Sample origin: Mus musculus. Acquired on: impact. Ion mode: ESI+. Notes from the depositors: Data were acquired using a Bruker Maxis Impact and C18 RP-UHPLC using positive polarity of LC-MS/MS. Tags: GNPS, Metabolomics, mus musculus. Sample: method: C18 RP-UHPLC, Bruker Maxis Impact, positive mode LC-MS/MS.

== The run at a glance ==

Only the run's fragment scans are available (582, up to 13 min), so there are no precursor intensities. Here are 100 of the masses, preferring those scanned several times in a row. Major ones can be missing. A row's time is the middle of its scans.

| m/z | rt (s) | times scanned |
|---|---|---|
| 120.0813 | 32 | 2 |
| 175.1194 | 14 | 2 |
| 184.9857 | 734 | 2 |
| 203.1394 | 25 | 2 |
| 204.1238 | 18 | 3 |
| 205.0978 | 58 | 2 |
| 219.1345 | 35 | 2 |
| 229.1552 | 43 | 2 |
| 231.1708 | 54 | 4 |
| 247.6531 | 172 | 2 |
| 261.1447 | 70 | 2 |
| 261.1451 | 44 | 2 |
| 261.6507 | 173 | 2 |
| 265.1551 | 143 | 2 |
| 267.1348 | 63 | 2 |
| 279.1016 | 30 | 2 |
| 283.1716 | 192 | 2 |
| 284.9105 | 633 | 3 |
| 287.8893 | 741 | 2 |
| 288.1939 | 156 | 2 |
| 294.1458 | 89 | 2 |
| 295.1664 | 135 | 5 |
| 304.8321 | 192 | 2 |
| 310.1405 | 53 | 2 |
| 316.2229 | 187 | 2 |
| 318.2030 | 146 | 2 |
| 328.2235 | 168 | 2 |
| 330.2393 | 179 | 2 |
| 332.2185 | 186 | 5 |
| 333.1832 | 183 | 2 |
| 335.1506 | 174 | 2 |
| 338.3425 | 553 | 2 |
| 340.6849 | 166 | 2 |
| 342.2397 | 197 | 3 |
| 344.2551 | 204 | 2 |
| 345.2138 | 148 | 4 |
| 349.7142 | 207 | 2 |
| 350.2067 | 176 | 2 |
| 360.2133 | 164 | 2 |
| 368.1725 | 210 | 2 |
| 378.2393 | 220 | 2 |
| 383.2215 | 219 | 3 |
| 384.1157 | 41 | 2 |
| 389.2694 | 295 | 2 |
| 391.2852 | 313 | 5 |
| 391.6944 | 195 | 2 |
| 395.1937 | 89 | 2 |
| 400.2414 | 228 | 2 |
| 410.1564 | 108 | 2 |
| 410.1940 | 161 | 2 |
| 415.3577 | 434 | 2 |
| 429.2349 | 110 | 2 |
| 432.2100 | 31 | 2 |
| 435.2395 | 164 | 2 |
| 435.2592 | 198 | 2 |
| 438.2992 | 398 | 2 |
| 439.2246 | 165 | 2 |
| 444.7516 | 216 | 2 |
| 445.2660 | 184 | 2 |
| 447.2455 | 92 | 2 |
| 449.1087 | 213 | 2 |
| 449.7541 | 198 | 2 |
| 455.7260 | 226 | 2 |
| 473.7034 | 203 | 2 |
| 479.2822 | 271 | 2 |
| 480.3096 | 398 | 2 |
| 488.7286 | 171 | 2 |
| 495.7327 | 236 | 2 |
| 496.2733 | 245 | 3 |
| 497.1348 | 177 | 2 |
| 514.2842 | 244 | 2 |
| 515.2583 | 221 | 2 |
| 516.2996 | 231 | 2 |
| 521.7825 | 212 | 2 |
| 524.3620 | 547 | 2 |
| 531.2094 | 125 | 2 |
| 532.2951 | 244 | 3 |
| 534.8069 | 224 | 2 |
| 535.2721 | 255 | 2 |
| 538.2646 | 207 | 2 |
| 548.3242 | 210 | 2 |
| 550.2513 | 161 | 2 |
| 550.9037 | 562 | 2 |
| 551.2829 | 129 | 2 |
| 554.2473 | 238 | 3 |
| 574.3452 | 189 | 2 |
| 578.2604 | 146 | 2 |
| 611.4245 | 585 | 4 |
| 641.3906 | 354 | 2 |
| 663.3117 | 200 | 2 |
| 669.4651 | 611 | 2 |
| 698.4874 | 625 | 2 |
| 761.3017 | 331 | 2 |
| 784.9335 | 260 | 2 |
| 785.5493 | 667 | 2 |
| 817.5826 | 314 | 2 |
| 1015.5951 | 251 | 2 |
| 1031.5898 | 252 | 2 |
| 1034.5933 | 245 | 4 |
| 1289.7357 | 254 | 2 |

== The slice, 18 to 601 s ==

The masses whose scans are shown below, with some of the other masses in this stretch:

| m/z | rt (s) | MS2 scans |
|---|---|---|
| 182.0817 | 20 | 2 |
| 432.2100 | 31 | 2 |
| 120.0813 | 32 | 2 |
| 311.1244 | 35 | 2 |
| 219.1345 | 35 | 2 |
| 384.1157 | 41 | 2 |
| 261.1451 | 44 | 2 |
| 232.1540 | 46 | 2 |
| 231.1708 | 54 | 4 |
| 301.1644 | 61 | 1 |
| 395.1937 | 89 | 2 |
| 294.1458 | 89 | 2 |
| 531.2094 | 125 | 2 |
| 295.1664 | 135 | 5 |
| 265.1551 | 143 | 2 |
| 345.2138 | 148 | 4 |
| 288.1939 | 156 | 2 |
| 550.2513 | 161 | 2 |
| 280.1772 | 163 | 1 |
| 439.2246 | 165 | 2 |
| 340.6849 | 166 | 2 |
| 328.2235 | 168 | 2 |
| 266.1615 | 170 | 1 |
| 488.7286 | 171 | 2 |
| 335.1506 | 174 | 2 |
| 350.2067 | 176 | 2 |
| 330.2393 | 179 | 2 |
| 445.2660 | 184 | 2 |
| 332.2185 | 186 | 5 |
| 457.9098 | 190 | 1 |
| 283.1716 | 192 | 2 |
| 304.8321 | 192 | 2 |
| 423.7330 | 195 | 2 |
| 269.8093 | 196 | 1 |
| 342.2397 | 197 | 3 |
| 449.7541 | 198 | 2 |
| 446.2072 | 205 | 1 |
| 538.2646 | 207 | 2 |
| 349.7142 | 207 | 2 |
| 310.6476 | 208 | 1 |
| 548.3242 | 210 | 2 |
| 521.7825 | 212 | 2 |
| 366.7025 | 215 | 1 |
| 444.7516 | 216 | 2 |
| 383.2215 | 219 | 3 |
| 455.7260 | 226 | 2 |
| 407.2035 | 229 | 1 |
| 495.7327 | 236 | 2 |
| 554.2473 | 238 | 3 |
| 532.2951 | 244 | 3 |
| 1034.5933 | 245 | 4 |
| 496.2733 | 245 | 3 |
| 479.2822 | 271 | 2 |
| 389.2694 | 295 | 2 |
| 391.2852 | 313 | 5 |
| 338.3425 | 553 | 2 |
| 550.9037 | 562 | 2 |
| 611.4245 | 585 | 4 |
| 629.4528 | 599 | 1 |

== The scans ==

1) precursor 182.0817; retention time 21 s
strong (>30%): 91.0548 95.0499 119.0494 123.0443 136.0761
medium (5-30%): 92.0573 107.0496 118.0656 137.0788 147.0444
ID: Tyrosine, C9H11NO3, [M+H]+, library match (level 2). SMILES NC(Cc1ccc(O)cc1)C(=O)O Regioisomers cannot be ruled out by MS2.
Peaks:
m/z 91.0548 C7H7+ benzyl/tropylium
m/z 95.0499 C6H7O+ (*c1ccc(O)cc1)
m/z 107.0496 C7H7O+ hydroxybenzyl
m/z 118.0656 C8H8N+
m/z 119.0494 C8H7O+
m/z 123.0443 C7H7O2+
m/z 136.0761 C8H10NO+ tyrosine immonium
m/z 147.0444 C9H7O2+

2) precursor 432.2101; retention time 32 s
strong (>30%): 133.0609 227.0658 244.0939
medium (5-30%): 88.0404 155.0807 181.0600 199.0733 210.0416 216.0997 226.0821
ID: C17H30N5O8+; most likely C17H29N5O8 as [M+H]+. No structure assigned. Class: Carboxylic acids and derivatives.
Structure candidates for C17H29N5O8 [M+H]+, most likely first:
18% CC(NC(=O)C(CCC(N)=O)NC(=O)C(N)CC(=O)O)C(=O)NC(C(=O)O)C(C)C (in silico)
82% other
Peaks:
m/z 88.0404 C3H6NO2+
m/z 133.0609 C4H9N2O3+
m/z 155.0807 C5H9N5O+•
m/z 181.0600 C6H7N5O2+•
m/z 226.0821 C9H12N3O4+
m/z 227.0658 C9H11N2O5+
m/z 244.0939 C9H14N3O5+

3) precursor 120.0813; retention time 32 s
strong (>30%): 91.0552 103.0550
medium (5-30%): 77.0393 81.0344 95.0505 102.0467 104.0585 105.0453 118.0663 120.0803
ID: Ion formula C8H10N+; adduct and structure open. Possibly formed in the source.
Peaks:
m/z 77.0393 C6H5+
m/z 91.0552 C7H7+
m/z 103.0550 C8H7+

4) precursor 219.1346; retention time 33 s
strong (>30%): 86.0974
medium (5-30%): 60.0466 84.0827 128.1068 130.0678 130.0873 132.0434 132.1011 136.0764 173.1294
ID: C9H19N2O4+; most likely C9H18N2O4 as [M+H]+. No structure assigned. Class: Carboxylic acids and derivatives.
Peaks:
m/z 86.0974 C5H12N+
m/z 128.1068 C7H14NO+
m/z 130.0873 C6H12NO2+
m/z 136.0764 C8H10NO+
m/z 173.1294 C8H17N2O2+

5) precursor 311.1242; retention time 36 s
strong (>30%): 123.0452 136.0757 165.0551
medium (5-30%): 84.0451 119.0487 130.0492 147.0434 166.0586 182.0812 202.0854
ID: C14H18N2O6, seen as [M+H]+. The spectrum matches Glutamyltyrosine, NC(CCC(=O)NC(Cc1ccc(O)cc1)C(=O)O)C(=O)O (MSI level 2). No standard was run, so an isomer is possible.
Peaks:
m/z 84.0451 C4H6NO+
m/z 119.0487 C8H7O+
m/z 123.0452 C7H7O2+
m/z 130.0492 C5H8NO3+ (*C(=O)CCC(N)C(=O)O)
m/z 136.0757 C8H10NO+ tyrosine immonium
m/z 147.0434 C9H7O2+
m/z 165.0551 C9H9O3+ (*C(Cc1ccc(O)cc1)C(=O)O)
m/z 182.0812 C9H12NO3+ (*NC(Cc1ccc(O)cc1)C(=O)O)

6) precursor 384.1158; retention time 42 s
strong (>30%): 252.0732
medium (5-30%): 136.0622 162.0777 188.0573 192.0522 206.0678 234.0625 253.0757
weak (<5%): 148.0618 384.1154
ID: [M+H]+, C14H17N5O8, C1(CO)OC(n2cnc3c(NC(CC(=O)O)C(=O)O)ncnc32)C(O)C1O, S-N6-succinyladenosine [level 2].
Peaks:
m/z 136.0622 C5H6N5+ protonated adenine
m/z 148.0618 C6H6N5+
m/z 162.0777 C7H8N5+
m/z 188.0573 C8H6N5O+
m/z 192.0522 C7H6N5O2+
m/z 206.0678 C8H8N5O2+
m/z 252.0732 C9H10N5O4+ (*n1cnc2c(NC(CC(=O)O)C(=O)O)ncnc21)
m/z 384.1154 precursor

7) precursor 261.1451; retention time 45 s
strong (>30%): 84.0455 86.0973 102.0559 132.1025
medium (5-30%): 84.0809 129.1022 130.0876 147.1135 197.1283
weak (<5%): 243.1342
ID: C11H21N2O5+; most likely C11H20N2O5 as [M+H]+. No structure assigned. Class: Carboxylic acids and derivatives.
Structure candidates for C11H20N2O5 [M+H]+, most likely first:
50% Glu-Leu, CC(C)CC(NC(=O)C(N)CCC(=O)O)C(=O)O
4% glutamylisoleucine, CCC(C)C(NC(=O)C(N)CCC(=O)O)C(=O)O
46% other
Peaks:
m/z 84.0455 C4H6NO+
m/z 84.0809 C5H10N+
m/z 86.0973 C5H12N+
m/z 102.0559 C4H8NO2+
m/z 132.1025 C6H14NO2+
m/z 147.1135 C6H15N2O2+
m/z 197.1283 C10H17N2O2+
m/z 243.1342 C11H19N2O4+

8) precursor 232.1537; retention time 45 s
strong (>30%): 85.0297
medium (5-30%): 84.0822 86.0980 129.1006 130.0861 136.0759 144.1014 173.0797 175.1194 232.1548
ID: Fragments are those of a acylcarnitine. Mass fits CAR 4:0, C11H21NO4, as [M+H]+.
Peaks:
m/z 130.0861 C6H12NO2+
m/z 136.0759 C8H10NO+
m/z 144.1014 C7H14NO2+
m/z 232.1548 precursor

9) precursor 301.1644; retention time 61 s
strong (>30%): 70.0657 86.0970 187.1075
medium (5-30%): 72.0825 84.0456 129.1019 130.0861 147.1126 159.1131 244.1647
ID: Fragments with one fitting formula: 147.1126 C6H15N2O2+, 86.0970 C5H12N+, 70.0657 C4H8N+. Often a marker: 86.0970 (leucine or isoleucine immonium), 70.0657 (proline immonium); isomers are possible.

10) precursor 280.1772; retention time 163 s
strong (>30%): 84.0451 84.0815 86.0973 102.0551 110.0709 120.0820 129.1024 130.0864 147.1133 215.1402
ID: Tentative formulas, best first: C13H22N5O2+, score 0.10. Fragments with one fitting formula: 147.1133 C6H15N2O2+, 110.0709 C5H8N3+, 102.0551 C4H8NO2+, 86.0973 C5H12N+, 84.0815 C5H10N+. Often a marker: 110.0709 (histidine immonium), 86.0973 (leucine or isoleucine immonium), 84.0815 (lysine or pipecolate immonium); isomers are possible.

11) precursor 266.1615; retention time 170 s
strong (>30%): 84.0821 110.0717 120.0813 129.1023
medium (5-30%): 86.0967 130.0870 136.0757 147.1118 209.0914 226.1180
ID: Precursor loses C6H12O6 to 86.0967. Fragments with one fitting formula: 130.0870 C6H12NO2+, 86.0967 C5H12N+. Often a marker: 86.0967 (leucine or isoleucine immonium); isomers are possible.

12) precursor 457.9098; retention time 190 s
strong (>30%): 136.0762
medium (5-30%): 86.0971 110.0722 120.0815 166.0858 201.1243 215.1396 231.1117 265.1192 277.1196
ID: Fragments with one fitting formula: 136.0762 C8H10NO+, 86.0971 C5H12N+. Often a marker: 136.0762 (tyrosine immonium); isomers are possible.

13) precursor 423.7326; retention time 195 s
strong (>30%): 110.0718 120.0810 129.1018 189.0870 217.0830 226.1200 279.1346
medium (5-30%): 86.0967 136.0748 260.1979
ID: Fragments with one fitting formula: 86.0967 C5H12N+. Often a marker: 86.0967 (leucine or isoleucine immonium); isomers are possible.

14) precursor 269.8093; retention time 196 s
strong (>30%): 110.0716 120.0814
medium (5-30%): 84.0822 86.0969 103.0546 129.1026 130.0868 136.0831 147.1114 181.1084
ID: No confident match or formula.

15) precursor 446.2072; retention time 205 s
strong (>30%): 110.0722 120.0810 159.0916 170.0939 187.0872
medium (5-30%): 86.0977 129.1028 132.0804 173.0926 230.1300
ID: Tentative formulas, best first: C26H28N3O4+, score 0.09. Fragments with one fitting formula: 159.0916 C10H11N2+, 132.0804 C9H10N+. Often a marker: 159.0916 (tryptophan immonium); isomers are possible.

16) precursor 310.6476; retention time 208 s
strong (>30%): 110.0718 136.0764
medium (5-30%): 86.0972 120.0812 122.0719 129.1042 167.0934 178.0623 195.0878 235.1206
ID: Fragments with one fitting formula: 86.0972 C5H12N+. Often a marker: 86.0972 (leucine or isoleucine immonium); isomers are possible.

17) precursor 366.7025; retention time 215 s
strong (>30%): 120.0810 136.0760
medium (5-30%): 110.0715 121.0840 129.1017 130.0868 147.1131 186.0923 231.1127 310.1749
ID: Fragments with one fitting formula: 147.1131 C6H15N2O2+, 130.0868 C6H12NO2+.

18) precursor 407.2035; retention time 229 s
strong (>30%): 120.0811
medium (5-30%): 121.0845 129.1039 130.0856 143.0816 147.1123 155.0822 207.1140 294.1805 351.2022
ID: Fragments with one fitting formula: 147.1123 C6H15N2O2+, 143.0816 C6H11N2O2+.

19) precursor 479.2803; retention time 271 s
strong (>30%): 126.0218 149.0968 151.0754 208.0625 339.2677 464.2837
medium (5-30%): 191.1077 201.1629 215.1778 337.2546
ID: Fragments with one fitting formula: 149.0968 C10H13O+.

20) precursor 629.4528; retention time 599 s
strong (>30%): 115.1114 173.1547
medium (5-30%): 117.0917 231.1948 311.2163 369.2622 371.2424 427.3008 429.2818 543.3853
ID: Fragments with one fitting formula: 173.1547 C10H21O2+, 117.0917 C6H13O2+.

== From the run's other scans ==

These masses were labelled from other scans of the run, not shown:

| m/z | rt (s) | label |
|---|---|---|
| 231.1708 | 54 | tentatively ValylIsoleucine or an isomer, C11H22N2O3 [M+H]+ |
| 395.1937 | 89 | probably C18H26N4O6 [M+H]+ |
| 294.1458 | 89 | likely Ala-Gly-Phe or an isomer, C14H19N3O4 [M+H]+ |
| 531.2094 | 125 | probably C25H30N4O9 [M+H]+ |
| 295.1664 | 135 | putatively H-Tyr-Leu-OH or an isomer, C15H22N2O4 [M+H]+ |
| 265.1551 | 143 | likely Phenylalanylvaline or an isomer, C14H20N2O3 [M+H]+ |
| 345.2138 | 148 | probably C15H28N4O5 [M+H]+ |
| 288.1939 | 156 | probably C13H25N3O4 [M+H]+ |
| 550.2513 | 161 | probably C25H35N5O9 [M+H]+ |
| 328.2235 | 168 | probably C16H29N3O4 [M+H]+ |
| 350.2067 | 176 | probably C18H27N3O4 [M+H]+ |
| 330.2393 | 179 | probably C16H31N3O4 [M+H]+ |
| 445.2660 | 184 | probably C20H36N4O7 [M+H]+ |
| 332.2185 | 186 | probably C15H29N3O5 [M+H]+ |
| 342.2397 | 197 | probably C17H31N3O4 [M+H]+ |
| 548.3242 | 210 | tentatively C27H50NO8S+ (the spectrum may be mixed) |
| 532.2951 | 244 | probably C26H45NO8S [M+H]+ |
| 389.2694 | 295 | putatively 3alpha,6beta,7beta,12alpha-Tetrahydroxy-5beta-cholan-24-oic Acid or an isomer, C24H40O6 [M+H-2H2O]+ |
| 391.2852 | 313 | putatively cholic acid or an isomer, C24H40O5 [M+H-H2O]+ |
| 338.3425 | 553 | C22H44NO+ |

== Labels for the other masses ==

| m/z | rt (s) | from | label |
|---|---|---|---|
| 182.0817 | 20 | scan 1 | putatively Tyrosine, C9H11NO3 [M+H]+ |
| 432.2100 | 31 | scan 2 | probably C17H29N5O8 [M+H]+ |
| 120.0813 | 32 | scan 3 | C8H10N+ |
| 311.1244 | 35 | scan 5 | putatively Glutamyltyrosine, C14H18N2O6 [M+H]+ |
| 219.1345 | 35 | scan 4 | probably C9H18N2O4 [M+H]+ |
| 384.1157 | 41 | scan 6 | putatively S-N6-succinyladenosine, C14H17N5O8 [M+H]+ |
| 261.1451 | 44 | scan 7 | probably C11H20N2O5 [M+H]+ |
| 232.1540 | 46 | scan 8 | CAR 4:0, C11H21NO4 [M+H]+ |
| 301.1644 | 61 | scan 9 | not assigned |
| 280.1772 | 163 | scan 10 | not assigned |
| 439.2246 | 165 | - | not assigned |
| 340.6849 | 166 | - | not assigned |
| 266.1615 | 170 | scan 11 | not assigned |
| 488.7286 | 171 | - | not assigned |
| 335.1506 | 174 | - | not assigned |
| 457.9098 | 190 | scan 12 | not assigned |
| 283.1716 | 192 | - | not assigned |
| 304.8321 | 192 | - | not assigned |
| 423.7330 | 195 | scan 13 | not assigned |
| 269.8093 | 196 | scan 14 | not assigned |
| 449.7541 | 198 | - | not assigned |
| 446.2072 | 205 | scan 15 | not assigned |
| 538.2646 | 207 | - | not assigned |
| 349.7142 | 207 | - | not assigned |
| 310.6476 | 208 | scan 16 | not assigned |
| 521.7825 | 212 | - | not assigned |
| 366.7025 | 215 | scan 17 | not assigned |
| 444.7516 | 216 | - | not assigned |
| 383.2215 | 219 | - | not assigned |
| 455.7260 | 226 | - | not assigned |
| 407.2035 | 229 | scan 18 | not assigned |
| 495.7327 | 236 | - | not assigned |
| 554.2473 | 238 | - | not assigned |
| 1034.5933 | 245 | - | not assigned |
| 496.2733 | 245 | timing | probably [M+H-2H2O]+ of the molecule that gives 532.2951 (C26H45NO8S) |
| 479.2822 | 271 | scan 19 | not assigned |
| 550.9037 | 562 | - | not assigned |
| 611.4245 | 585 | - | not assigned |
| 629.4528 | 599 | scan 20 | not assigned |

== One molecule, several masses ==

- At 244 s, 2 masses probably come from one molecule, C26H45NO8S: 532.2951 [M+H]+ and 496.2733 [M+H-2H2O]+.